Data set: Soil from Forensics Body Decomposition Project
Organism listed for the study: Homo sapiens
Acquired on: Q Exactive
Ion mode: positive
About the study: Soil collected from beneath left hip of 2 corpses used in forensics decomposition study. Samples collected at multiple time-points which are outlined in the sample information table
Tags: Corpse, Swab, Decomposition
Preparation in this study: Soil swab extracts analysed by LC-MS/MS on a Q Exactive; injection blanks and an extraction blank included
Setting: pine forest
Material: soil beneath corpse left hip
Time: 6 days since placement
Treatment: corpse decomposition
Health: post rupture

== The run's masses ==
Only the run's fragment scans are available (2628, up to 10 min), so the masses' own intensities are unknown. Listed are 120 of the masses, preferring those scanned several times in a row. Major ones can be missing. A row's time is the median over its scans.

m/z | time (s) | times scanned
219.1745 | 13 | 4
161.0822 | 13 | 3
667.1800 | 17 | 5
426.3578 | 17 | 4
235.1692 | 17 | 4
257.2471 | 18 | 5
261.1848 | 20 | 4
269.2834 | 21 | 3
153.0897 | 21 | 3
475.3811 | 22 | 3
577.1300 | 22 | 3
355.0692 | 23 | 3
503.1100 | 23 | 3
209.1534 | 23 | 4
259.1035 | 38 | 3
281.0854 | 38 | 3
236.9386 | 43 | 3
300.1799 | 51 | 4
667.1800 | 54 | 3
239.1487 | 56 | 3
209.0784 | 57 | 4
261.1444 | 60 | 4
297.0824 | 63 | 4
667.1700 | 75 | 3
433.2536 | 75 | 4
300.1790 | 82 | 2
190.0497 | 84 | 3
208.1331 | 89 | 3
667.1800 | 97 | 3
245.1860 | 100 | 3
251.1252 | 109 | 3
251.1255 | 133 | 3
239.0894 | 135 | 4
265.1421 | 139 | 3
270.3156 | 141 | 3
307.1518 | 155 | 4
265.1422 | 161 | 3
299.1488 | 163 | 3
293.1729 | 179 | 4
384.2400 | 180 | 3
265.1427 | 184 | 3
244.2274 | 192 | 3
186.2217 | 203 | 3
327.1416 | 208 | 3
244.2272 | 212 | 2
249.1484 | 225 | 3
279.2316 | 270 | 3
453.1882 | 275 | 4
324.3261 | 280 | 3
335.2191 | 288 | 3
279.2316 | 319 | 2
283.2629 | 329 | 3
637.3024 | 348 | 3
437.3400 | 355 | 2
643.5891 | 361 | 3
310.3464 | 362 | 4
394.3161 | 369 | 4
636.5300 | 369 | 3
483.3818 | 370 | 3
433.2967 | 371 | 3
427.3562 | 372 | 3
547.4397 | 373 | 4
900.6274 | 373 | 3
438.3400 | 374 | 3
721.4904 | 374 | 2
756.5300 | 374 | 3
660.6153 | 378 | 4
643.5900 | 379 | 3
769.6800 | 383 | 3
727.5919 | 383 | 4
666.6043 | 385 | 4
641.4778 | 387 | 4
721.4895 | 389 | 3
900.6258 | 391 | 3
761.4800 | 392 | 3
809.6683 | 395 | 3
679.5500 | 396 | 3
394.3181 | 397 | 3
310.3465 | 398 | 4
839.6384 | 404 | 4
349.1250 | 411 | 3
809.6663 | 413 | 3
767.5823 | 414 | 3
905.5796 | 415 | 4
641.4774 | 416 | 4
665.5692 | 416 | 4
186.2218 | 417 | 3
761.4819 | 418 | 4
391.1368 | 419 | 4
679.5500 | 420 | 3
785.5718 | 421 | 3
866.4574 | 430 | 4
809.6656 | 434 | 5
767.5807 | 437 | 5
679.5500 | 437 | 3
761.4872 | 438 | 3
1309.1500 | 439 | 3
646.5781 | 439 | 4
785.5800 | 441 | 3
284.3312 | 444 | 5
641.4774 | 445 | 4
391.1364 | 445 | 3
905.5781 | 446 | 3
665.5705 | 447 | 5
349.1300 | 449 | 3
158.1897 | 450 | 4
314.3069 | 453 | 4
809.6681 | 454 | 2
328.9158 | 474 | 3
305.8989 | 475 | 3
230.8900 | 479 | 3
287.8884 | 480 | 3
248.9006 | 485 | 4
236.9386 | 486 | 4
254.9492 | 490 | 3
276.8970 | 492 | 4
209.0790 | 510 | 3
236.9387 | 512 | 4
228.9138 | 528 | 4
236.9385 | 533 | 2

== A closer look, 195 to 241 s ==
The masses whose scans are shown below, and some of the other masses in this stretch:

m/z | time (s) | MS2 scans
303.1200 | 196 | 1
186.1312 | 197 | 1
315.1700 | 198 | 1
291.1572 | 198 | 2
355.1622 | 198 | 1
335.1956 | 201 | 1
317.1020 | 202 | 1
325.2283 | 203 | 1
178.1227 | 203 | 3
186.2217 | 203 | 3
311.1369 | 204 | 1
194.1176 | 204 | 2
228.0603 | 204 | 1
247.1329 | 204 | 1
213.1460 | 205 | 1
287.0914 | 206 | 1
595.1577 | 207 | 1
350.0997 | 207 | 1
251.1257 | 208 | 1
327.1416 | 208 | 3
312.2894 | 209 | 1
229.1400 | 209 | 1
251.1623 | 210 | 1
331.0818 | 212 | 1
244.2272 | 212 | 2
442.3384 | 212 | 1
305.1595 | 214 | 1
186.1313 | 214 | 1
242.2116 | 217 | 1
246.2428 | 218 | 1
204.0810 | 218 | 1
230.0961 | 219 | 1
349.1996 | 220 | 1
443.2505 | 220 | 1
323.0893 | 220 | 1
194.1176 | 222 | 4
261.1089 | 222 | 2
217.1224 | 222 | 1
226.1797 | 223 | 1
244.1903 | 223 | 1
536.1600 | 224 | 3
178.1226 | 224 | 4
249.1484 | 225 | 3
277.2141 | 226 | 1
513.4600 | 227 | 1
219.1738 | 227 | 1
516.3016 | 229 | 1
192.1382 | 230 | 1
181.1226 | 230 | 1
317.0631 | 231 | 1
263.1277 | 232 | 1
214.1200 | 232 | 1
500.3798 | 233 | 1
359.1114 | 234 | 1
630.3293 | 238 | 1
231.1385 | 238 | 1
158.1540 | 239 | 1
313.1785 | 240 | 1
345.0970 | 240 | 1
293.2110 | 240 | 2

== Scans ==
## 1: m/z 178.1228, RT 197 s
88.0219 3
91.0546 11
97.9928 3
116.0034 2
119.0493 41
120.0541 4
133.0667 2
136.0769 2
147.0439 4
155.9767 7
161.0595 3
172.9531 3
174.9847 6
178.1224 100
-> Peaks explained: 136.0769 C8H10NO+, 119.0493 C8H7O+, 91.0546 C7H7+. Composition C11H16NO+; not identified further.

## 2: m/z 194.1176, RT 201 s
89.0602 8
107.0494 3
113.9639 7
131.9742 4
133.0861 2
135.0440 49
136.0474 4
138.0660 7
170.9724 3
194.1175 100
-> Fragment formulas: 135.0440 C8H7O2+, 107.0494 C7H7O+. Composition C11H16NO2+; not identified further.

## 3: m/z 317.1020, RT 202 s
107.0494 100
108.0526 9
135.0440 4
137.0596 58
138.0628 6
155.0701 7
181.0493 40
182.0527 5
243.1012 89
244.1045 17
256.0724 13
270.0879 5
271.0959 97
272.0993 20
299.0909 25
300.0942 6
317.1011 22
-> Assigned product ions: 271.0959 C16H15O4+, 107.0494 C7H7O+. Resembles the [M+H]+ spectrum of a known compound (COc1cc(OC)c2c(c1)OC(c1ccc(OC)c(OC)c1)C(=O)C2O, m/z 361.1282); the precursor differs by -C2H4O. That gives C17H16O6 ([M+H]+). The scaffold is a hypothesis.

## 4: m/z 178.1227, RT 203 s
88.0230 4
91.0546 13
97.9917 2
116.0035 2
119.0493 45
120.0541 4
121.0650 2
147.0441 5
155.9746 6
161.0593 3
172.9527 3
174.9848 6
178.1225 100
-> Fragment formulas: 121.0650 C8H9O+, 119.0493 C8H7O+, 91.0546 C7H7+. Composition C11H16NO+; not identified further.

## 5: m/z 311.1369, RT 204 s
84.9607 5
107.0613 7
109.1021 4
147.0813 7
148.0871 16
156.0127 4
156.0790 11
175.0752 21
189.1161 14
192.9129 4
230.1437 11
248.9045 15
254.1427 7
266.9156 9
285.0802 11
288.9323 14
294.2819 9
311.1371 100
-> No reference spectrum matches. No confident formula. Low-mass fragments fit 148.0871 C8H10N3+, 109.1021 C8H13+.

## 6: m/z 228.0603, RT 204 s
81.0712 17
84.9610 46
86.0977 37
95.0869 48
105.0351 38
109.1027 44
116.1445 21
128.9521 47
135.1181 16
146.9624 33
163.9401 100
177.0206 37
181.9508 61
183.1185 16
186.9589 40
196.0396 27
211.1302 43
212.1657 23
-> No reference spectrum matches. No confident formula.

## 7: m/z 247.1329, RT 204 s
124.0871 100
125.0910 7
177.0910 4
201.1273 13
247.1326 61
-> Tentative composition C15H19O3+. Another ion of the same compound would help confirm this.

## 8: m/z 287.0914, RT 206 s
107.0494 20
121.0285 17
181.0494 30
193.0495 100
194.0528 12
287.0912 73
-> Fragment formulas: 193.0495 C10H9O4+, 181.0494 C9H9O4+, 121.0285 C7H5O2+, 107.0494 C7H7O+. Likely formula C16H14O5 ([M+H]+, ion C16H15O5+).

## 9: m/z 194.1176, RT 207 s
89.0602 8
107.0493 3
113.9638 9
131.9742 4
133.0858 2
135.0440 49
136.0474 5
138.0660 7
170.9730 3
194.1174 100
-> Fragments: 135.0440 C8H7O2+, 107.0493 C7H7O+. Composition C11H16NO2+; not identified further.

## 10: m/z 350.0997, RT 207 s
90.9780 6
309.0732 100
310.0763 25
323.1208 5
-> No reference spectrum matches. Candidate ion formulas, none certain: C18H15F3NO3+, score 0.36.

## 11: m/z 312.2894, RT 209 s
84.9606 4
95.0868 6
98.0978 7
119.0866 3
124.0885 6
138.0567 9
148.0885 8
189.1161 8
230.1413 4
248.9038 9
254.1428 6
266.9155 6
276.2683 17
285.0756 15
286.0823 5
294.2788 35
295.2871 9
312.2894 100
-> Fragment formulas: 294.2788 C19H36NO+, 276.2683 C19H34N+, 119.0866 C9H11+. Composition C19H38NO2+; not identified further.

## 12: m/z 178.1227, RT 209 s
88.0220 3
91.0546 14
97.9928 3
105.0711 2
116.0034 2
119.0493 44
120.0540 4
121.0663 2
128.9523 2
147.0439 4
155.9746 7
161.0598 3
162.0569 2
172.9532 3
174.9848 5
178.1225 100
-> Assigned ions: 119.0493 C8H7O+, 91.0546 C7H7+. Composition C11H16NO+; not identified further.

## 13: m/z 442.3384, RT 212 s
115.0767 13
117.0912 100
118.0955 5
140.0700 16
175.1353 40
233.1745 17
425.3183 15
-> Assigned ions: 233.1745 C12H25O4+, 117.0912 C6H13O2+. Composition C21H48NO8+; not identified further. Likely class: Organooxygen compounds.

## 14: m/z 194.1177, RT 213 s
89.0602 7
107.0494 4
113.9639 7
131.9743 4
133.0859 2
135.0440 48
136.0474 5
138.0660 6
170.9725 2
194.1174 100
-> Peaks explained: 135.0440 C8H7O2+, 107.0494 C7H7O+. Composition C11H16NO2+; not identified further.

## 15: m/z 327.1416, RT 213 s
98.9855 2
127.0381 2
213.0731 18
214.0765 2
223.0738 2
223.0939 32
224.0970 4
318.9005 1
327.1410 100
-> Peaks explained: 223.0939 C10H16NaO4+, 213.0731 C8H14NaO5+. Likely formula C14H24O7 ([M+Na]+, ion C14H24NaO7+).
Chance of each structure for C14H24O7 [M+Na]+:
35% CCOC(=O)CC(C)OC(=O)CC(C)OC(=O)CC(C)O
65% none of these

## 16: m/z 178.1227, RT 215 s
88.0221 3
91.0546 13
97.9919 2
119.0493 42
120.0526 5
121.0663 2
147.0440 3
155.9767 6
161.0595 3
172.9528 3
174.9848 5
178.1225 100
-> Fragment formulas: 119.0493 C8H7O+, 91.0546 C7H7+. Composition C11H16NO+; not identified further.

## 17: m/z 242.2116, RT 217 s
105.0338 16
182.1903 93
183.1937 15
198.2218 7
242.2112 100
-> Fragment formulas: 198.2218 C13H28N+, 182.1903 C12H24N+. Likely formula C14H27NO2 ([M+H]+, ion C14H28NO2+).

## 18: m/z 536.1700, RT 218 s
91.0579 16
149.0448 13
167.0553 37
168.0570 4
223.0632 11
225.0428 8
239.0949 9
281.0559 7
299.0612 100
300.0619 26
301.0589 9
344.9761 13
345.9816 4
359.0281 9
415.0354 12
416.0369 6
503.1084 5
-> Likely siloxane background ion.

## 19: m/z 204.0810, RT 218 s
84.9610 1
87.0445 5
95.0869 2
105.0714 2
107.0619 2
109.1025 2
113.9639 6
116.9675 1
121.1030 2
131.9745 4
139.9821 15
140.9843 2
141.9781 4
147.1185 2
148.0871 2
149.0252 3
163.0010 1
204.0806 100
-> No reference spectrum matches. No confident formula. Low-mass fragments fit 87.0445 C4H7O2+.

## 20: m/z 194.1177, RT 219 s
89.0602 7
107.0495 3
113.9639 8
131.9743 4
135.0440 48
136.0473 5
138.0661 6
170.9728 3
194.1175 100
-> Fragment formulas: 135.0440 C8H7O2+, 107.0495 C7H7O+. Composition C11H16NO2+; not identified further.

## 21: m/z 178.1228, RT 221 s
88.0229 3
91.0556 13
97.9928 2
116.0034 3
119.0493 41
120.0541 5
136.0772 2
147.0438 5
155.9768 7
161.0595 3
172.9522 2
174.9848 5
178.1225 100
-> Composition C11H16NO+; not identified further.

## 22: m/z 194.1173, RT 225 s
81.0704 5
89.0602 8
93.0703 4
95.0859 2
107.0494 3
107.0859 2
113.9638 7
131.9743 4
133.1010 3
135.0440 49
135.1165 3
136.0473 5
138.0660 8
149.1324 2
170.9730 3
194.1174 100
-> Fragment formulas: 135.0440 C8H7O2+, 81.0704 C6H9+. Composition C11H16NO2+; not identified further.

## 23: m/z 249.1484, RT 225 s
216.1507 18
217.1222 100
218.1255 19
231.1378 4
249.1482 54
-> Assigned ions: 231.1378 C15H19O2+, 217.1222 C14H17O2+. Composition C15H21O3+; not identified further.

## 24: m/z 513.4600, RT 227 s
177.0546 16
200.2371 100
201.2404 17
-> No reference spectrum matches. Candidate ion formulas, none certain: C30H61N2O4+, score 0.32.

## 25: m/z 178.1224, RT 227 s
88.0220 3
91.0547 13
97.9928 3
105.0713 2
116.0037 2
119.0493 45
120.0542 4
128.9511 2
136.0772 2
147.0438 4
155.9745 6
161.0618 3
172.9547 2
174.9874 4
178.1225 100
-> Fragments: 119.0493 C8H7O+, 91.0547 C7H7+. Composition C11H16NO+; not identified further.

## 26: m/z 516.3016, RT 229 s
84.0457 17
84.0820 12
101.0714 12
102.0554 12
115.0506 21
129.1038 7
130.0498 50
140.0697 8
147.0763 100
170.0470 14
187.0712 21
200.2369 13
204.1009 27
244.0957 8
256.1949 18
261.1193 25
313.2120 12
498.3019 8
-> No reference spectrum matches. No confident formula. Low-mass fragments fit 147.0763 C5H11N2O3+, 130.0498 C5H8NO3+, 115.0506 C4H7N2O2+, 102.0554 C4H8NO2+, 101.0714 C4H9N2O+.

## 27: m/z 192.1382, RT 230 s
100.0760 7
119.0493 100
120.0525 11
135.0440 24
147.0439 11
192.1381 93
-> Composition C12H18NO+; not identified further.

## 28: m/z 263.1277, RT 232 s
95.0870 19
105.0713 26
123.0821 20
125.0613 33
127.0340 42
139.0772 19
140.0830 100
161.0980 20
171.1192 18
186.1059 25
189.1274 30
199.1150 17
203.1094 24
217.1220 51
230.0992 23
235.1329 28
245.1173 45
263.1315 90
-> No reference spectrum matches. Candidate ion formulas, none certain: C15H19O4+, score 0.91. If C15H19O4+: fragment formulas: 245.1173 C15H17O3+, 217.1220 C14H17O2+. Mass differences fit H2O to 245.1173, CO to 235.1329, CH2O2 to 217.1220, C2H2O3 to 189.1274.

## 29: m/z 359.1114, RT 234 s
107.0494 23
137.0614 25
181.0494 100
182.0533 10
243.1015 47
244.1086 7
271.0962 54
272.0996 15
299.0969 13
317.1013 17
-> Assigned ions: 271.0962 C16H15O4+, 243.1015 C15H15O3+, 181.0494 C9H9O4+, 107.0494 C7H7O+. Likely formula C19H18O7 ([M+H]+, ion C19H19O7+).

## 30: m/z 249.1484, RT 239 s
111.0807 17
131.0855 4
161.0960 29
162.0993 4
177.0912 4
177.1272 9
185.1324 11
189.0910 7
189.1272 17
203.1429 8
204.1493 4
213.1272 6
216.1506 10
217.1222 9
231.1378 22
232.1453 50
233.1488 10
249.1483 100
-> Fragment formulas: 231.1378 C15H19O2+, 189.1272 C13H17O+, 185.1324 C14H17+, 177.1272 C12H17O+, 161.0960 C11H13O+, 111.0807 C7H11O+. Composition C15H21O3+; not identified further.

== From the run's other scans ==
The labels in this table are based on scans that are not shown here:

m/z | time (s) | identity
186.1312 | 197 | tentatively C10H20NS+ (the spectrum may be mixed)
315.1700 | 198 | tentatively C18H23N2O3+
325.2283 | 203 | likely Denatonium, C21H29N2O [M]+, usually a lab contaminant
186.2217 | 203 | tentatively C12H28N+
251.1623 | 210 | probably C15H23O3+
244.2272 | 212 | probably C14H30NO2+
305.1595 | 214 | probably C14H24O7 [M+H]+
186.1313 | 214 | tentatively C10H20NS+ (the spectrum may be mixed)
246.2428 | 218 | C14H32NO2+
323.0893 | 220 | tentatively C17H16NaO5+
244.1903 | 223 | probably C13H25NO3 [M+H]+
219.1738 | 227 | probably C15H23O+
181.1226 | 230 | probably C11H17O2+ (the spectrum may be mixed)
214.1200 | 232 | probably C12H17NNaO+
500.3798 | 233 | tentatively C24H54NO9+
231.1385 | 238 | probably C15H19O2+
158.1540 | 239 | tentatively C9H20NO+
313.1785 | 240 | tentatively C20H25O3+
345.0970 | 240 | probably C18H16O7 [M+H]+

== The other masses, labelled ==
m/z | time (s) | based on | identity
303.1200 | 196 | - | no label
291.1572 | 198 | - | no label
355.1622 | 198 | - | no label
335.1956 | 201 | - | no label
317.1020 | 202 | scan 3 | probably C17H16O6 [M+H]+
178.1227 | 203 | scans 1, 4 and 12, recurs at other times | C11H16NO+ (perhaps background, or a peak's tail)
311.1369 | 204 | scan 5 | no label
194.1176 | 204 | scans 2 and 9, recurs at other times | C11H16NO2+ (perhaps background, or a peak's tail)
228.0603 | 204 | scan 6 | no label
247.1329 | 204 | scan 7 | tentatively C15H19O3+
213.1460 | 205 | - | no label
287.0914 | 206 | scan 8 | probably C16H14O5 [M+H]+
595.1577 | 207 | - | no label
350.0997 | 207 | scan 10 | no label
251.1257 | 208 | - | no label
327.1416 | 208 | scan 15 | probably C14H24O7 [M+Na]+
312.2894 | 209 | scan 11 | probably C19H38NO2+
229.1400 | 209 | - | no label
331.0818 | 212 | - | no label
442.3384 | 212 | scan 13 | C21H48NO8+
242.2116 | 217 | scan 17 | probably C14H27NO2 [M+H]+
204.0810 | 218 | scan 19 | no label
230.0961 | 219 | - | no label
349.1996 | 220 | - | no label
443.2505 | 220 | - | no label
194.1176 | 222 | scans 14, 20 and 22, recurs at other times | C11H16NO2+ (perhaps background, or a peak's tail)
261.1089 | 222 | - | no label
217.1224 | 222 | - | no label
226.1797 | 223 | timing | probably [M+H-H2O]+ of the molecule that gives 244.1903 (C13H25NO3)
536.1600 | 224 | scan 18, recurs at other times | probably a siloxane background ion (perhaps background, or a peak's tail)
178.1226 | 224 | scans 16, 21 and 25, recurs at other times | C11H16NO+ (perhaps background, or a peak's tail)
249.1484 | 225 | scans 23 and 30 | C15H21O3+
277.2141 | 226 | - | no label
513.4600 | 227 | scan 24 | no label
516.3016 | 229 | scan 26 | no label
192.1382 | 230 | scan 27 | C12H18NO+
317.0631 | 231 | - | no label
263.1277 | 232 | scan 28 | no label
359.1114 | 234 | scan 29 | probably C19H18O7 [M+H]+
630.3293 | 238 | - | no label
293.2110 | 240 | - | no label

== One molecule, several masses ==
- At 223 s, 2 masses probably come from one molecule, C13H25NO3: 244.1903 [M+H]+ and 226.1797 [M+H-H2O]+.